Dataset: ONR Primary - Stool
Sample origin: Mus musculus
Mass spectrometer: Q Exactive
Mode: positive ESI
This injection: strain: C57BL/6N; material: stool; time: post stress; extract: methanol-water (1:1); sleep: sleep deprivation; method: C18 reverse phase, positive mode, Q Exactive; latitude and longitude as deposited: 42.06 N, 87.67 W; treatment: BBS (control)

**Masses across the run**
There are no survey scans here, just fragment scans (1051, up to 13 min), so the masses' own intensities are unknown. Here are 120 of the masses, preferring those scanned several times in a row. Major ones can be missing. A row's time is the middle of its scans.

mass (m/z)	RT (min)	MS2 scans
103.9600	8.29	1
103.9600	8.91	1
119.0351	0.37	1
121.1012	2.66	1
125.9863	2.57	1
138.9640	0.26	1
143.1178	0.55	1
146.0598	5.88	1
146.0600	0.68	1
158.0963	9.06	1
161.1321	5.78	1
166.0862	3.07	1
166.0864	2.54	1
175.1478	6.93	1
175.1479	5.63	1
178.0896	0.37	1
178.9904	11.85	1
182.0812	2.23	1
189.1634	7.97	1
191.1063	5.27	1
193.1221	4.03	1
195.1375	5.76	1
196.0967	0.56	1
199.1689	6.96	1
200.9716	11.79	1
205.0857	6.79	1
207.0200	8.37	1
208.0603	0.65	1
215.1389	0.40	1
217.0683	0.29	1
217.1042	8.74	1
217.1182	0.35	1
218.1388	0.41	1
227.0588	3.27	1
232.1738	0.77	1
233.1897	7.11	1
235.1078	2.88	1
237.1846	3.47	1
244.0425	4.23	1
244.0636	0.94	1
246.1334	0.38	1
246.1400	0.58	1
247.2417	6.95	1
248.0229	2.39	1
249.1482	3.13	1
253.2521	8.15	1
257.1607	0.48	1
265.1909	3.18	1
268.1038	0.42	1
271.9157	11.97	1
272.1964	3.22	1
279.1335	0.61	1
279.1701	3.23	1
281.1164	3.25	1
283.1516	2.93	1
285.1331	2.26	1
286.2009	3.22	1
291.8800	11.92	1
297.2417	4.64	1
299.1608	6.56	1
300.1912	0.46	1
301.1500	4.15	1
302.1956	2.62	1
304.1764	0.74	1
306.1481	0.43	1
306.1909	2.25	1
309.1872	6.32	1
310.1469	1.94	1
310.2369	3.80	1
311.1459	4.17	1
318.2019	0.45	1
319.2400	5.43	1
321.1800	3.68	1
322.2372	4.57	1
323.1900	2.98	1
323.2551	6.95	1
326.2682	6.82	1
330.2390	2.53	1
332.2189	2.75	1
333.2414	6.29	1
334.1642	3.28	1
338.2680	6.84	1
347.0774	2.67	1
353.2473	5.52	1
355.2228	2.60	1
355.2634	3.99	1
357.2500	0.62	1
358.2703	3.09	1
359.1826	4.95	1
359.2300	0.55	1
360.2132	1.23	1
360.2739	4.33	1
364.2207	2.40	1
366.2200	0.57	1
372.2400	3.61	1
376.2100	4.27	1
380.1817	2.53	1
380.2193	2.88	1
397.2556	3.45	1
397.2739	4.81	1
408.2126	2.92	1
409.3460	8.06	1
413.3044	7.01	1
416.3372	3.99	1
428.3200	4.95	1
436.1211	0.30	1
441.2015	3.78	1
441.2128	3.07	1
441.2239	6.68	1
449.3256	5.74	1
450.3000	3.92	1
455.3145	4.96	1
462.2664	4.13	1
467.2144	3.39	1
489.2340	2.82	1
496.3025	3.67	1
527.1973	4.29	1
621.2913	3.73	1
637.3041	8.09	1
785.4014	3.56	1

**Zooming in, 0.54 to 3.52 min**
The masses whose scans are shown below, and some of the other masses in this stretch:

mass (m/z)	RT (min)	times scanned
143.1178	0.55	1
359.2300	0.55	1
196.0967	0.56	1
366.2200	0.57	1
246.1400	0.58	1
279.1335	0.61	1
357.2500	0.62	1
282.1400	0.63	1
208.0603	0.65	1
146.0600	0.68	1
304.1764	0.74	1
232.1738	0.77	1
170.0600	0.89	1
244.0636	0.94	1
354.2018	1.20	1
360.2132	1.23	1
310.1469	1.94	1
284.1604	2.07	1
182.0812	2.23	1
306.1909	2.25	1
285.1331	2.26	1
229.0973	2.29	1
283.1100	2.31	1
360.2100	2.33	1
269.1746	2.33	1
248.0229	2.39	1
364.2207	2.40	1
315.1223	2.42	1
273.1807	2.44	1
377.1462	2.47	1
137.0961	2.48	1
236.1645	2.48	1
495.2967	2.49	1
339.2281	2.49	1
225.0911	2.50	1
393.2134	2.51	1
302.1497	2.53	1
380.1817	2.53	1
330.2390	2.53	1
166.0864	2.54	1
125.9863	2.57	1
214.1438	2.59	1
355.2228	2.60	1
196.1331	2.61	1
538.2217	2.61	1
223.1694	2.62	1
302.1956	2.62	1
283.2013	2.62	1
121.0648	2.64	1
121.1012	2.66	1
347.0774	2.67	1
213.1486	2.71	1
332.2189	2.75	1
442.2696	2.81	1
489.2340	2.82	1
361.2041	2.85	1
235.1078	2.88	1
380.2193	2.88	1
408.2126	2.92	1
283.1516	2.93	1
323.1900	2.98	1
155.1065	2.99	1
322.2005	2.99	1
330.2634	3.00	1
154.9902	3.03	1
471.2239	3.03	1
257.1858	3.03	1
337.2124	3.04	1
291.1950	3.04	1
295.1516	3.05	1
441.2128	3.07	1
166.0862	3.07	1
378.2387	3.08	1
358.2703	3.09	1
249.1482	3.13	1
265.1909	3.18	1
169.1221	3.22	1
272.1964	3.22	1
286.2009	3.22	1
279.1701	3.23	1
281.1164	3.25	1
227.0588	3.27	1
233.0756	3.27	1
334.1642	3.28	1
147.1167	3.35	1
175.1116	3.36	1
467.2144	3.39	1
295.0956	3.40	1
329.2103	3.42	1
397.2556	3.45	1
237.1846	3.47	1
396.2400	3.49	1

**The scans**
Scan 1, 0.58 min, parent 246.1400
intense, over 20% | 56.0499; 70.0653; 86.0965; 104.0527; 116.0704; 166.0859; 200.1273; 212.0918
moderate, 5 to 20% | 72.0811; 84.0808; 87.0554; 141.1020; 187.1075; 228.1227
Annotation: Small ions: 87.0554 C3H7N2O+.

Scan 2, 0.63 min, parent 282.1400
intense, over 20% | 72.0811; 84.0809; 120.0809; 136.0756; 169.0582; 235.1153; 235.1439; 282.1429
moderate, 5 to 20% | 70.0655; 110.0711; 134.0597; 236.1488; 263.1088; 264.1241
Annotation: Small ions: 110.0711 C5H8N3+, 72.0811 C4H10N+, 70.0655 C4H8N+. Commonly read as 110.0711 (histidine immonium), though other structures fit.

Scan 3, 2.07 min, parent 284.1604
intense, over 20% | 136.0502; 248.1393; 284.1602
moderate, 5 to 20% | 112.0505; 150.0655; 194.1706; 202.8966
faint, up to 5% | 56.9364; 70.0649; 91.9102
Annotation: Tentative composition C13H22N3O4+. This scan alone may not settle the call.
Peaks:
m/z 284.1602 precursor
m/z 248.1393 C13H18N3O2+ (2 H2O lost)
m/z 150.0655 C7H8N3O+ (C6H14O3 lost)
m/z 136.0502 C6H6N3O+ (C7H16O3 lost)
m/z 112.0505 C4H6N3O+ (C9H16O3 lost)
m/z 70.0649 C4H8N+

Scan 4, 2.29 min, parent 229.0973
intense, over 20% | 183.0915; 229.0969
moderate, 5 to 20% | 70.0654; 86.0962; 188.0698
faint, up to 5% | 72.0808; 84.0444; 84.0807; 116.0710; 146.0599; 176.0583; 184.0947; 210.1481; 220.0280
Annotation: Tentative composition C13H13N2O2+.
Structure candidates for C13H12N2O2 [M+H]+, most likely first:
CC1=NC(C(=O)O)Cc2c1[nH]c1ccccc21 0.32
none of these 0.68
Peaks:
m/z 229.0969 precursor
m/z 188.0698 C11H10NO2+ (C2H3N lost)
m/z 183.0915 C12H11N2+ (CH2O2 lost)
m/z 70.0654 C4H8N+ (C9H5NO2 lost)

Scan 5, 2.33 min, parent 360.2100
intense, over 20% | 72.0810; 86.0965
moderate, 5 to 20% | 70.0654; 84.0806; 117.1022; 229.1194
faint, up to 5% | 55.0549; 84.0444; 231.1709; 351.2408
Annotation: C16H30N3O6+; most likely C16H29N3O6 as [M+H]+. No structure assigned.
Peaks:
m/z 231.1709 C11H23N2O3+ (C5H7NO3 lost)
m/z 117.1022 C5H13N2O+
m/z 86.0965 C5H12N+
m/z 84.0806 C5H10N+
m/z 84.0444 C4H6NO+
m/z 72.0810 C4H10N+
m/z 70.0654 C4H8N+
m/z 55.0549 C4H7+

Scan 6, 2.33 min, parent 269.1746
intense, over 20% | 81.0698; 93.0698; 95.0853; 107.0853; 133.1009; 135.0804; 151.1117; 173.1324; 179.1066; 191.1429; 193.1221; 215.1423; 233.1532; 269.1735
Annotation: C15H25O4+; most likely C15H24O4 as [M+H]+. No structure assigned.
Structure candidates for C15H24O4 [M+H]+, most likely first:
Deoxydihydro-artemisinin, CC1CCC2C(C)C(O)OC3OC4(C)CCC1C32O4 0.08
CC1CCC2C(C)COC3OC4(C)CCC1C32OO4 0.03
none of these 0.89
Peaks:
m/z 269.1735 precursor
m/z 233.1532 C15H21O2+ (2 H2O lost)
m/z 215.1423 C15H19O+ (3 H2O lost)
m/z 193.1221 C12H17O2+ (C3H8O2 lost)
m/z 191.1429 C13H19O+ (C2H6O3 lost)
m/z 179.1066 C11H15O2+ (C4H10O2 lost)
m/z 173.1324 C13H17+
m/z 151.1117 C10H15O+ (C5H10O3 lost)
m/z 135.0804 C9H11O+ (C6H14O3 lost)
m/z 133.1009 C10H13+ (C5H12O4 lost)
m/z 107.0853 C8H11+ (C7H14O4 lost)
m/z 95.0853 C7H11+ (C8H14O4 lost)
m/z 93.0698 C7H9+ (C8H16O4 lost)
m/z 81.0698 C6H9+ (C9H16O4 lost)

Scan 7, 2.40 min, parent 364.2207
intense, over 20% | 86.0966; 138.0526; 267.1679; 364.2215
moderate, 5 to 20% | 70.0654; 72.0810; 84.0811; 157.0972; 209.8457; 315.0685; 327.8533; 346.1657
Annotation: C17H31N3NaO4+; most likely C17H31N3O4 as [M+Na]+. No structure assigned.
Structure candidates for C17H31N3O4 [M+Na]+, most likely first:
Ile-Leu-Pro, CCC(C)C(N)C(=O)NC(CC(C)C)C(=O)N1CCCC1C(=O)O 0.06
Ile-Ile-Pro, CCC(C)C(N)C(=O)NC(C(=O)N1CCCC1C(=O)O)C(C)CC 0.05
none of these 0.89
Peaks:
m/z 364.2215 precursor
m/z 267.1679 C12H24N2NaO3+ (C5H7NO lost)
m/z 157.0972 C7H13N2O2+
m/z 138.0526 C5H9NNaO2+
m/z 86.0966 C5H12N+
m/z 84.0811 C5H10N+
m/z 72.0810 C4H10N+
m/z 70.0654 C4H8N+

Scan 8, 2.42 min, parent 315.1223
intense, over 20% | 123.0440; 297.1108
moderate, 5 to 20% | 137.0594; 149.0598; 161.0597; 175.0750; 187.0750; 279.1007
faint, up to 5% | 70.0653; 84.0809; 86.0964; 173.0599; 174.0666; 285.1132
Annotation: C18H19O5+; most likely C18H18O5 as [M+H]+. No structure assigned.
Peaks:
m/z 297.1108 C18H17O4+ (H2O lost)
m/z 279.1007 C18H15O3+ (2 H2O lost)
m/z 187.0750 C12H11O2+ (C6H8O3 lost)
m/z 175.0750 C11H11O2+ (C7H8O3 lost)
m/z 161.0597 C10H9O2+ (C8H10O3 lost)
m/z 149.0598 C9H9O2+ (C9H10O3 lost)
m/z 137.0594 C8H9O2+ (C10H10O3 lost)
m/z 123.0440 C7H7O2+ (C11H12O3 lost)

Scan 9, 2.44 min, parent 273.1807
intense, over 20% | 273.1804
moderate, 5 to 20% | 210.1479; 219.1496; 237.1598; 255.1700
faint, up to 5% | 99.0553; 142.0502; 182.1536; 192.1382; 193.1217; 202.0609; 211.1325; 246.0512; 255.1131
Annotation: C13H25N2O4+; most likely C13H24N2O4 as [M+H]+. No structure assigned.
Peaks:
m/z 273.1804 precursor
m/z 255.1700 C13H23N2O3+ (H2O lost)
m/z 237.1598 C13H21N2O2+ (2 H2O lost)
m/z 219.1496 C13H19N2O+ (3 H2O lost)
m/z 211.1325 C12H19O3+ (CH6N2O lost)
m/z 210.1479 C12H20NO2+ (CH5NO2 lost)
m/z 193.1217 C12H17O2+
m/z 192.1382 C12H18NO+
m/z 182.1536 C11H20NO+ (C2H5NO3 lost)
m/z 142.0502 C6H8NO3+ (C7H17NO lost)
m/z 99.0553 C4H7N2O+ (C9H18O3 lost)

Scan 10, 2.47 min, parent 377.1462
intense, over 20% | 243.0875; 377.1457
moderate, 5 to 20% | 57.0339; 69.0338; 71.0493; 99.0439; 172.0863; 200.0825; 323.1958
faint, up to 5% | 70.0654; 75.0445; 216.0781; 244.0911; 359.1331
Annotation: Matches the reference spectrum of Riboflavin. Formula C17H20N4O6, ion [M+H]+, structure Cc1cc2nc3c(=O)[nH]c(=O)nc-3n(CC(O)C(O)C(O)CO)c2cc1C.
Peaks:
m/z 377.1457 precursor
m/z 359.1331 C17H19N4O5+ (H2O lost)
m/z 243.0875 C12H11N4O2+ (*n1c2nc(=O)[nH]c(=O)c-2nc2cc(C)c(C)cc21)
m/z 200.0825 C11H10N3O+ (C6H11NO5 lost)
m/z 172.0863 C10H10N3+
m/z 99.0439 C5H7O2+
m/z 75.0445 C3H7O2+
m/z 71.0493 C4H7O+
m/z 69.0338 C4H5O+
m/z 57.0339 C3H5O+

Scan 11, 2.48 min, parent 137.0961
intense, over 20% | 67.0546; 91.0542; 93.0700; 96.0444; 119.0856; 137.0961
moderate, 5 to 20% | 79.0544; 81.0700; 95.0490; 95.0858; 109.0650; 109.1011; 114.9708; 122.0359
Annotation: Ion formula C9H13O+; adduct and structure open.
Peaks:
m/z 137.0961 precursor
m/z 119.0856 C9H11+ (H2O lost)
m/z 109.1011 C8H13+ (CO lost)
m/z 109.0650 C7H9O+ (C2H4 lost)
m/z 95.0858 C7H11+ (C2H2O lost)
m/z 95.0490 C6H7O+ (C3H6 lost)
m/z 93.0700 C7H9+ (C2H4O lost)
m/z 91.0542 C7H7+ (C2H6O lost)
m/z 81.0700 C6H9+ (C3H4O lost)
m/z 79.0544 C6H7+ (C3H6O lost)
m/z 67.0546 C5H7+ (C4H6O lost)

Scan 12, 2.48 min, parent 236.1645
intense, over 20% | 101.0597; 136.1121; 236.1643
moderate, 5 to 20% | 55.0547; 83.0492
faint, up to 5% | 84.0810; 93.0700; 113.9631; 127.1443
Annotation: Ion formula C14H22NO2+; adduct and structure open.
Peaks:
m/z 236.1643 precursor
m/z 136.1121 C9H14N+ (C5H8O2 lost)
m/z 101.0597 C5H9O2+ (C9H13N lost)
m/z 93.0700 C7H9+ (C7H13NO2 lost)
m/z 84.0810 C5H10N+ (C9H12O2 lost)
m/z 83.0492 C5H7O+ (C9H15NO lost)
m/z 55.0547 C4H7+ (C10H15NO2 lost)

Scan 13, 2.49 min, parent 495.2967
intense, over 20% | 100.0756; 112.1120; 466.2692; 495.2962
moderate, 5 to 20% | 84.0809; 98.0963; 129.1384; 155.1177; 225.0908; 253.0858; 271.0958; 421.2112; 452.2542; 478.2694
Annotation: C28H39N4O4+; most likely C28H38N4O4 as [M+H]+. No structure assigned.
Structure candidates for C28H38N4O4 [M+H]+, most likely first:
O=C1CC2NCCCNCCCCN(CCCN1)C(=O)CCc1ccc(O)c(c1)Oc1ccc2cc1 (in silico) 0.18
none of these 0.82
Peaks:
m/z 495.2962 precursor
m/z 478.2694 C28H36N3O4+ (NH3 lost)
m/z 466.2692 C27H36N3O4+ (CH3N lost)
m/z 452.2542 C26H34N3O4+ (C2H5N lost)
m/z 421.2112 C25H29N2O4+ (C3H10N2 lost)
m/z 271.0958 C16H15O4+
m/z 253.0858 C16H13O3+
m/z 225.0908 C15H13O2+
m/z 155.1177 C8H15N2O+
m/z 129.1384 C7H17N2+
m/z 112.1120 C7H14N+
m/z 100.0756 C5H10NO+
m/z 98.0963 C6H12N+
m/z 84.0809 C5H10N+

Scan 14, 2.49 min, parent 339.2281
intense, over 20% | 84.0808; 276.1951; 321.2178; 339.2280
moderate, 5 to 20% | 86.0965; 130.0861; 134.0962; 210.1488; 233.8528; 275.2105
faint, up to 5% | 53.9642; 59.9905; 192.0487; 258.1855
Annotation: Tentative composition C18H31N2O4+.
Structure candidates for C18H30N2O4 [M+H]+, most likely first:
NC(CCCCn1cccc1CCCCCCCC(=O)O)C(=O)O (in silico) 0.16
none of these 0.84
Peaks:
m/z 339.2280 precursor
m/z 321.2178 C18H29N2O3+ (H2O lost)
m/z 276.1951 C17H26NO2+ (CH5NO2 lost)
m/z 275.2105 C17H27N2O+ (CH2O2 + H2O lost)
m/z 258.1855 C17H24NO+
m/z 210.1488 C12H20NO2+ (C6H11NO2 lost)
m/z 134.0962 C9H12N+
m/z 130.0861 C6H12NO2+
m/z 86.0965 C5H12N+
m/z 84.0808 C5H10N+

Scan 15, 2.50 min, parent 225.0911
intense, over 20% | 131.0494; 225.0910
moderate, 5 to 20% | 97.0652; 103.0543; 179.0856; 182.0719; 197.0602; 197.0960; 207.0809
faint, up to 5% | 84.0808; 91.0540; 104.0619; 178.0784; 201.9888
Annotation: Level 4: C15H13O2+.
Peaks:
m/z 225.0910 precursor
m/z 207.0809 C15H11O+ (H2O lost)
m/z 197.0960 C14H13O+ (CO lost)
m/z 197.0602 C13H9O2+ (C2H4 lost)
m/z 182.0719 C13H10O+•
m/z 179.0856 C14H11+ (CH2O2 lost)
m/z 178.0784 C14H10+•
m/z 131.0494 C9H7O+ (C6H6O lost)
m/z 104.0619 C8H8+•
m/z 103.0543 C8H7+ (C7H6O2 lost)
m/z 91.0540 C7H7+ (C8H6O2 lost)

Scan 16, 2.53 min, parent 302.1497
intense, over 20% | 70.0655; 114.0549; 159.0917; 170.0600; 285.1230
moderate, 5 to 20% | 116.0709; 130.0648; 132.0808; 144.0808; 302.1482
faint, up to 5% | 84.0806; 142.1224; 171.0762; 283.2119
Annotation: C16H19N3O3, [M+H]+: trp-pro or an isomer (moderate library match). NC(Cc1c[nH]c2ccccc12)C(=O)N1CCCC1C(=O)O.
Peaks:
m/z 302.1482 precursor
m/z 285.1230 C16H17N2O3+ (NH3 lost)
m/z 170.0600 C11H8NO+ (C5H12N2O2 lost)
m/z 159.0917 C10H11N2+ (C6H9NO3 lost)
m/z 144.0808 C10H10N+ (C6H10N2O3 lost)
m/z 132.0808 C9H10N+ (C7H10N2O3 lost)

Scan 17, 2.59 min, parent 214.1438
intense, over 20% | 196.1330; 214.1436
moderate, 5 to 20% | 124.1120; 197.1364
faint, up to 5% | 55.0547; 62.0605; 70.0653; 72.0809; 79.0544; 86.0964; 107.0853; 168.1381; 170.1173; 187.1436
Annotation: Ion formula C11H20NO3+; adduct and structure open.
Peaks:
m/z 214.1436 precursor
m/z 196.1330 C11H18NO2+ (H2O lost)
m/z 170.1173 C9H16NO2+ (C2H4O lost)
m/z 124.1120 C8H14N+ (C3H6O3 lost)
m/z 62.0605 C2H8NO+ (C9H12O2 lost)

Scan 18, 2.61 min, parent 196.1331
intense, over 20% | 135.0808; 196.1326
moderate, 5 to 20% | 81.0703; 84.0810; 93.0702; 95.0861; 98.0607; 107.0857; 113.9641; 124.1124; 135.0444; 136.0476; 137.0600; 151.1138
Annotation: Ion formula C11H18NO2+; adduct and structure open.
Peaks:
m/z 196.1326 precursor
m/z 137.0600 C8H9O2+ (C3H9N lost)
m/z 135.0808 C9H11O+ (C2H7NO lost)
m/z 124.1124 C8H14N+ (C3H4O2 lost)
m/z 107.0857 C8H11+ (C3H7NO2 lost)
m/z 98.0607 C5H8NO+ (C6H10O lost)
m/z 95.0861 C7H11+ (C4H7NO2 lost)
m/z 93.0702 C7H9+ (C4H9NO2 lost)
m/z 84.0810 C5H10N+ (C6H8O2 lost)
m/z 81.0703 C6H9+ (C5H9NO2 lost)

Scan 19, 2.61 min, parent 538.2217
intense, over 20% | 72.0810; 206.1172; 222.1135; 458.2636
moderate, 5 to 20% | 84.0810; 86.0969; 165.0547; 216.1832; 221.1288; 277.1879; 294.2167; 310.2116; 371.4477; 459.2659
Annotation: C25H36N3O8S+; most likely C25H35N3O8S as [M+H]+. No structure assigned.
Peaks:
m/z 458.2636 C25H36N3O5+ (SO3 lost)
m/z 310.2116 C16H28N3O3+
m/z 294.2167 C16H28N3O2+
m/z 221.1288 C12H17N2O2+
m/z 206.1172 C12H16NO2+
m/z 165.0547 C9H9O3+
m/z 86.0969 C5H12N+
m/z 84.0810 C5H10N+
m/z 72.0810 C4H10N+

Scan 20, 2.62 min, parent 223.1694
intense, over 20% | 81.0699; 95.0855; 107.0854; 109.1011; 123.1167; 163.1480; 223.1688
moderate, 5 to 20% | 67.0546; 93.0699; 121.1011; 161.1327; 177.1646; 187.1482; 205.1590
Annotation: Ion formula C14H23O2+; adduct and structure open.
Peaks:
m/z 223.1688 precursor
m/z 205.1590 C14H21O+ (H2O lost)
m/z 187.1482 C14H19+ (2 H2O lost)
m/z 177.1646 C13H21+ (CH2O2 lost)
m/z 163.1480 C12H19+ (C2H4O2 lost)
m/z 161.1327 C12H17+ (C2H6O2 lost)
m/z 123.1167 C9H15+ (C5H8O2 lost)
m/z 121.1011 C9H13+ (C5H10O2 lost)
m/z 109.1011 C8H13+ (C6H10O2 lost)
m/z 107.0854 C8H11+ (C6H12O2 lost)
m/z 95.0855 C7H11+ (C7H12O2 lost)
m/z 93.0699 C7H9+ (C7H14O2 lost)
m/z 81.0699 C6H9+ (C8H14O2 lost)
m/z 67.0546 C5H7+ (C9H16O2 lost)

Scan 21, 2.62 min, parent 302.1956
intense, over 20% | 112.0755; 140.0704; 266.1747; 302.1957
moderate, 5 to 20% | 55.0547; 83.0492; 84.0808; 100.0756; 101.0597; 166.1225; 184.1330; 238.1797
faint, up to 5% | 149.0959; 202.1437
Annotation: C15H28NO5+; most likely C15H27NO5 as [M+H]+. No structure assigned.
Peaks:
m/z 302.1957 precursor
m/z 266.1747 C15H24NO3+ (2 H2O lost)
m/z 238.1797 C14H24NO2+ (CH2O2 + H2O lost)
m/z 202.1437 C10H20NO3+ (C5H8O2 lost)
m/z 184.1330 C10H18NO2+ (C5H10O3 lost)
m/z 166.1225 C10H16NO+ (C5H12O4 lost)
m/z 149.0959 C10H13O+
m/z 140.0704 C7H10NO2+ (C8H18O3 lost)
m/z 112.0755 C6H10NO+ (C9H18O4 lost)
m/z 101.0597 C5H9O2+
m/z 100.0756 C5H10NO+
m/z 84.0808 C5H10N+
m/z 83.0492 C5H7O+
m/z 55.0547 C4H7+

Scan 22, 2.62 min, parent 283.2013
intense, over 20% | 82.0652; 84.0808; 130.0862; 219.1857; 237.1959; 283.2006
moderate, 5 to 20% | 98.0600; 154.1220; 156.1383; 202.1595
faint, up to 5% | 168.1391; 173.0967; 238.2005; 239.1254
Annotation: Ion formula C15H27N2O3+; adduct and structure open.
Peaks:
m/z 283.2006 precursor
m/z 237.1959 C14H25N2O+ (CH2O2 lost)
m/z 219.1857 C14H23N2+ (CH2O2 + H2O lost)
m/z 202.1595 C14H20N+
m/z 173.0967 C12H13O+
m/z 168.1391 C10H18NO+ (C5H9NO2 lost)
m/z 156.1383 C9H18NO+ (C6H9NO2 lost)
m/z 154.1220 C9H16NO+ (C6H11NO2 lost)
m/z 130.0862 C6H12NO2+ (C9H15NO lost)
m/z 98.0600 C5H8NO+ (C10H19NO2 lost)
m/z 84.0808 C5H10N+ (C10H17NO3 lost)
m/z 82.0652 C5H8N+

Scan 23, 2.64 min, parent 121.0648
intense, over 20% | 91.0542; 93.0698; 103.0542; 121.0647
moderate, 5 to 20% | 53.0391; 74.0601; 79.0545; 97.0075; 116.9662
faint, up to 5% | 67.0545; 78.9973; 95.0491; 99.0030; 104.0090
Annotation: Ion formula C8H9O+; adduct and structure open.
Peaks:
m/z 121.0647 precursor
m/z 103.0542 C8H7+ (H2O lost)
m/z 93.0698 C7H9+ (CO lost)
m/z 91.0542 C7H7+ (CH2O lost)
m/z 79.0545 C6H7+ (C2H2O lost)
m/z 53.0391 C4H5+ (C4H4O lost)

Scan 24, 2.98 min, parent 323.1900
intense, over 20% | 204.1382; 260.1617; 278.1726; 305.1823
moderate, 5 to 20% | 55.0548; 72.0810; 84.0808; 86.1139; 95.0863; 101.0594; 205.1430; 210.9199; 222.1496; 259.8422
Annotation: Small ions: 95.0863 C7H11+, 84.0808 C5H10N+, 72.0810 C4H10N+, 55.0548 C4H7+.

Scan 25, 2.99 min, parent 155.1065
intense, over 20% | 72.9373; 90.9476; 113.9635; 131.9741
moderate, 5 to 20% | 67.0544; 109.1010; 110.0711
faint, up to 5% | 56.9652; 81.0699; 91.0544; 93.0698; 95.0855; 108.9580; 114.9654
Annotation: C9H15O2+; most likely C9H14O2 as [M+H]+. No structure assigned. Some main peaks are unassigned, so the spectrum may be mixed.

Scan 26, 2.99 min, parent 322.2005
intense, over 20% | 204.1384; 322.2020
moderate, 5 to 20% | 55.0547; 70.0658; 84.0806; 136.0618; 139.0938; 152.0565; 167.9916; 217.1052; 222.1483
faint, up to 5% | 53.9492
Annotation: Tentative composition C18H28NO4+.
Structure candidates for C18H27NO4 [M+H]+, most likely first:
tert-butyl 4-(2-ethoxyphenoxy)piperidine-1-carboxylate, CCOc1ccccc1OC1CCN(C(=O)OC(C)(C)C)CC1 0.10
3,6-Ditigloyloxytropane, CC=C(C)C(=O)OC1CC2CC(OC(=O)C(C)=CC)C(C1)N2C 0.03
none of these 0.87
Peaks:
m/z 322.2020 precursor
m/z 222.1483 C13H20NO2+ (C5H8O2 lost)
m/z 204.1384 C13H18NO+ (C5H10O3 lost)
m/z 84.0806 C5H10N+
m/z 70.0658 C4H8N+
m/z 55.0547 C4H7+

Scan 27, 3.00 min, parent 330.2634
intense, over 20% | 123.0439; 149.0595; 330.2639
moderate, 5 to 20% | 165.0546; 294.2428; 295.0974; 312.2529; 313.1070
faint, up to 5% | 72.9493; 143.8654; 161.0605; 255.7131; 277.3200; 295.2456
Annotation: C18H36NO4+; most likely C18H35NO4 as [M+H]+. No structure assigned.
Peaks:
m/z 330.2639 precursor
m/z 312.2529 C18H34NO3+ (H2O lost)
m/z 294.2428 C18H32NO2+ (2 H2O lost)
m/z 149.0595 C9H9O2+
m/z 123.0439 C7H7O2+

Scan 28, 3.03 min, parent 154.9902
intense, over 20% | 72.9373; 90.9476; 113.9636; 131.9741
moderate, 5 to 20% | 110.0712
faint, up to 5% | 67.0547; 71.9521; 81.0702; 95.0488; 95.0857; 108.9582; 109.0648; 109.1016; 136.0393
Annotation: Reads as inorganic or metal-containing ion.

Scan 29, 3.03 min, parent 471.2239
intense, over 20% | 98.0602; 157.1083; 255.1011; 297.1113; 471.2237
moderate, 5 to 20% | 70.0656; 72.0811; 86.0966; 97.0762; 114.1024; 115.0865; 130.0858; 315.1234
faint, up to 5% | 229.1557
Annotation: Formula candidates: C24H31N4O6+, score 0.14. Small ions: 157.1083 C6H13N4O+, 115.0865 C5H11N2O+, 114.1024 C5H12N3+, 98.0602 C5H8NO+, 97.0762 C5H9N2+, 86.0966 C5H12N+, 72.0811 C4H10N+, 70.0656 C4H8N+. Commonly read as 86.0966 (leucine or isoleucine immonium), though other structures fit.

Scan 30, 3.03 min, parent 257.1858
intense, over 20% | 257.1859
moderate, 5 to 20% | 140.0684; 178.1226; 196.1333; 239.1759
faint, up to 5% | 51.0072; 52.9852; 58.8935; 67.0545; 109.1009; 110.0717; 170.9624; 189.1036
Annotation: Tentative composition C13H25N2O3+. This scan alone may not settle the call.
Peaks:
m/z 257.1859 precursor
m/z 239.1759 C13H23N2O2+ (H2O lost)
m/z 196.1333 C11H18NO2+ (C2H7NO lost)
m/z 178.1226 C11H16NO+
m/z 109.1009 C8H13+ (C5H12N2O3 lost)
m/z 67.0545 C5H7+ (C8H18N2O3 lost)

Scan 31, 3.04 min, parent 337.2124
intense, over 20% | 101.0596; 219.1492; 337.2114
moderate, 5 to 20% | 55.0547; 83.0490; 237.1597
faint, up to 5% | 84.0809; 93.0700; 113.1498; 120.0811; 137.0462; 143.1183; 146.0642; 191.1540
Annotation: Tentative composition C18H29N2O4+. This scan alone may not settle the call.
Peaks:
m/z 337.2114 precursor
m/z 237.1597 C13H21N2O2+ (C5H8O2 lost)
m/z 219.1492 C13H19N2O+ (C5H10O3 lost)
m/z 191.1540 C12H19N2+ (C6H10O4 lost)
m/z 143.1183 C7H15N2O+ (C11H14O3 lost)
m/z 120.0811 C8H10N+
m/z 101.0596 C5H9O2+
m/z 93.0700 C7H9+
m/z 84.0809 C5H10N+
m/z 83.0490 C5H7O+
m/z 55.0547 C4H7+

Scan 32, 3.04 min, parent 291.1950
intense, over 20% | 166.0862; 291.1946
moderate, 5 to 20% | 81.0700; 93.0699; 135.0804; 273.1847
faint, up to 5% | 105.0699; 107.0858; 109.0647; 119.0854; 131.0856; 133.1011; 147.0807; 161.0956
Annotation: Ion formula C18H27O3+; adduct and structure open. Some main peaks are unassigned, so the spectrum may be mixed.

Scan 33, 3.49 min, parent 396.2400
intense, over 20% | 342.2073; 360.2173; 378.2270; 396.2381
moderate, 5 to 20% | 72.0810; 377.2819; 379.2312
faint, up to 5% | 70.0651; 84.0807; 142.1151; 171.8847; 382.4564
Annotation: C21H34NO6+; most likely C21H33NO6 as [M+H]+. No structure assigned.
Peaks:
m/z 396.2381 precursor
m/z 378.2270 C21H32NO5+ (H2O lost)
m/z 360.2173 C21H30NO4+ (2 H2O lost)
m/z 342.2073 C21H28NO3+ (3 H2O lost)
m/z 72.0810 C4H10N+

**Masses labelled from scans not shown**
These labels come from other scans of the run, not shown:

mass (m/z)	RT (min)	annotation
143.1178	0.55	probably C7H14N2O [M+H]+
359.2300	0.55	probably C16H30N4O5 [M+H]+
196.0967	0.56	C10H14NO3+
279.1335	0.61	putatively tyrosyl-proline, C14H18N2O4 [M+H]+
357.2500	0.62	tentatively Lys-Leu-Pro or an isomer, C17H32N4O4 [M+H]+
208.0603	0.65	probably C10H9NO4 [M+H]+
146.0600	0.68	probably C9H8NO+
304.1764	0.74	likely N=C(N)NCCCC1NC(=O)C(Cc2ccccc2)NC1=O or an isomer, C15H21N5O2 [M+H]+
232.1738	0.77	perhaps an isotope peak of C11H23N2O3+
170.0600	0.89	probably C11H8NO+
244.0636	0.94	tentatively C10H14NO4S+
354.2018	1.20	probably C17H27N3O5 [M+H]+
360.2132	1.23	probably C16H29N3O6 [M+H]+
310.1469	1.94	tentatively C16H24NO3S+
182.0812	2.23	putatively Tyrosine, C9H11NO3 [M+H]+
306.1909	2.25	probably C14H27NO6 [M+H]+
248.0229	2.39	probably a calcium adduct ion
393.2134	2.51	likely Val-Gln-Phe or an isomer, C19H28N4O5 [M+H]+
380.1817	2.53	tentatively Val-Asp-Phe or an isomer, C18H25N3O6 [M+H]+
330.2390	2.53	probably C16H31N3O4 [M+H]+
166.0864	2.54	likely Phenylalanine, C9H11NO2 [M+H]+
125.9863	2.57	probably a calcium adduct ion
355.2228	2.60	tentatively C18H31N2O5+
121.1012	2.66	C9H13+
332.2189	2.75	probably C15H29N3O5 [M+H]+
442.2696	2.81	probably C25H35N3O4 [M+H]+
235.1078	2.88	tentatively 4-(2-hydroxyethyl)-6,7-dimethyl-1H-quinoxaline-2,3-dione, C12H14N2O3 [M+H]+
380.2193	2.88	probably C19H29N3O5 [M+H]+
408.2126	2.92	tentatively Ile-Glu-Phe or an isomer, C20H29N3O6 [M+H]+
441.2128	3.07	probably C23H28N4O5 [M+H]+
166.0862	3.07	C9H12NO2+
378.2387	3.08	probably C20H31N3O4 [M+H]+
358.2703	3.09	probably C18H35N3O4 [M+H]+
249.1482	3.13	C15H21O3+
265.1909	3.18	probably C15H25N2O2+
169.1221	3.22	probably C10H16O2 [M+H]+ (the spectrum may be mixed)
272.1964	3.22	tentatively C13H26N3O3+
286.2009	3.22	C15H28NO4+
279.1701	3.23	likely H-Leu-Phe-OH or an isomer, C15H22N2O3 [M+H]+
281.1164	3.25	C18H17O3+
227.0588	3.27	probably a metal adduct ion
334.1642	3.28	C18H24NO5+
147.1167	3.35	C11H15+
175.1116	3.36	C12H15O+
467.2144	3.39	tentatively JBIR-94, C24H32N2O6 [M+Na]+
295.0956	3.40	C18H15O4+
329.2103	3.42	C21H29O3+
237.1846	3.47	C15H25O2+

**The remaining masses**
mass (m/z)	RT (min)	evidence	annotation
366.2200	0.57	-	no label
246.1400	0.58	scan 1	no label
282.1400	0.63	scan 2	no label
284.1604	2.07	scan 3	tentatively C13H22N3O4+
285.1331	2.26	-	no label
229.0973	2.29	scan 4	tentatively C13H13N2O2+
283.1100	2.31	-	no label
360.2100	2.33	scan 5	probably C16H29N3O6 [M+H]+
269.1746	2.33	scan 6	probably C15H24O4 [M+H]+
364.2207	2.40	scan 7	probably C17H31N3O4 [M+Na]+
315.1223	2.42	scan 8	probably C18H18O5 [M+H]+
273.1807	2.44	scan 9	probably C13H24N2O4 [M+H]+
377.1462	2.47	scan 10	putatively Riboflavin, C17H20N4O6 [M+H]+
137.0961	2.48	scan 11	C9H13O+
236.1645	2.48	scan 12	C14H22NO2+
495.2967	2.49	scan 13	probably C28H38N4O4 [M+H]+
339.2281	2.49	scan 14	tentatively C18H31N2O4+
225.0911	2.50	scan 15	C15H13O2+
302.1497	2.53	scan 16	tentatively trp-pro or an isomer, C16H19N3O3 [M+H]+
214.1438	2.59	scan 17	C11H20NO3+
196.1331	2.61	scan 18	C11H18NO2+
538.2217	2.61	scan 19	probably C25H35N3O8S [M+H]+
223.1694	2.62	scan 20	C14H23O2+
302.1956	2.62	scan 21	probably C15H27NO5 [M+H]+
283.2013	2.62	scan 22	C15H27N2O3+
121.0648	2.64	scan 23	C8H9O+
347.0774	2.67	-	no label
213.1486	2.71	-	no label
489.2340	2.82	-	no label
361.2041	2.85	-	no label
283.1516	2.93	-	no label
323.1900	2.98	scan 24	no label
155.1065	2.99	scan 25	probably C9H14O2 [M+H]+ (the spectrum may be mixed)
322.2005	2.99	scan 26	tentatively C18H28NO4+
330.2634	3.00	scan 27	probably C18H35NO4 [M+H]+
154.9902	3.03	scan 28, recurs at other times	probably an inorganic or metal-containing ion (perhaps background, or a peak's tail)
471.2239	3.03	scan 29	no label
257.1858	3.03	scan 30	tentatively C13H25N2O3+
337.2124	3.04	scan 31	tentatively C18H29N2O4+
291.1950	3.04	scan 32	probably C18H27O3+ (the spectrum may be mixed)
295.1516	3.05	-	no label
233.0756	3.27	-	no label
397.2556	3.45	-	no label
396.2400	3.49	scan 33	probably C21H33NO6 [M+H]+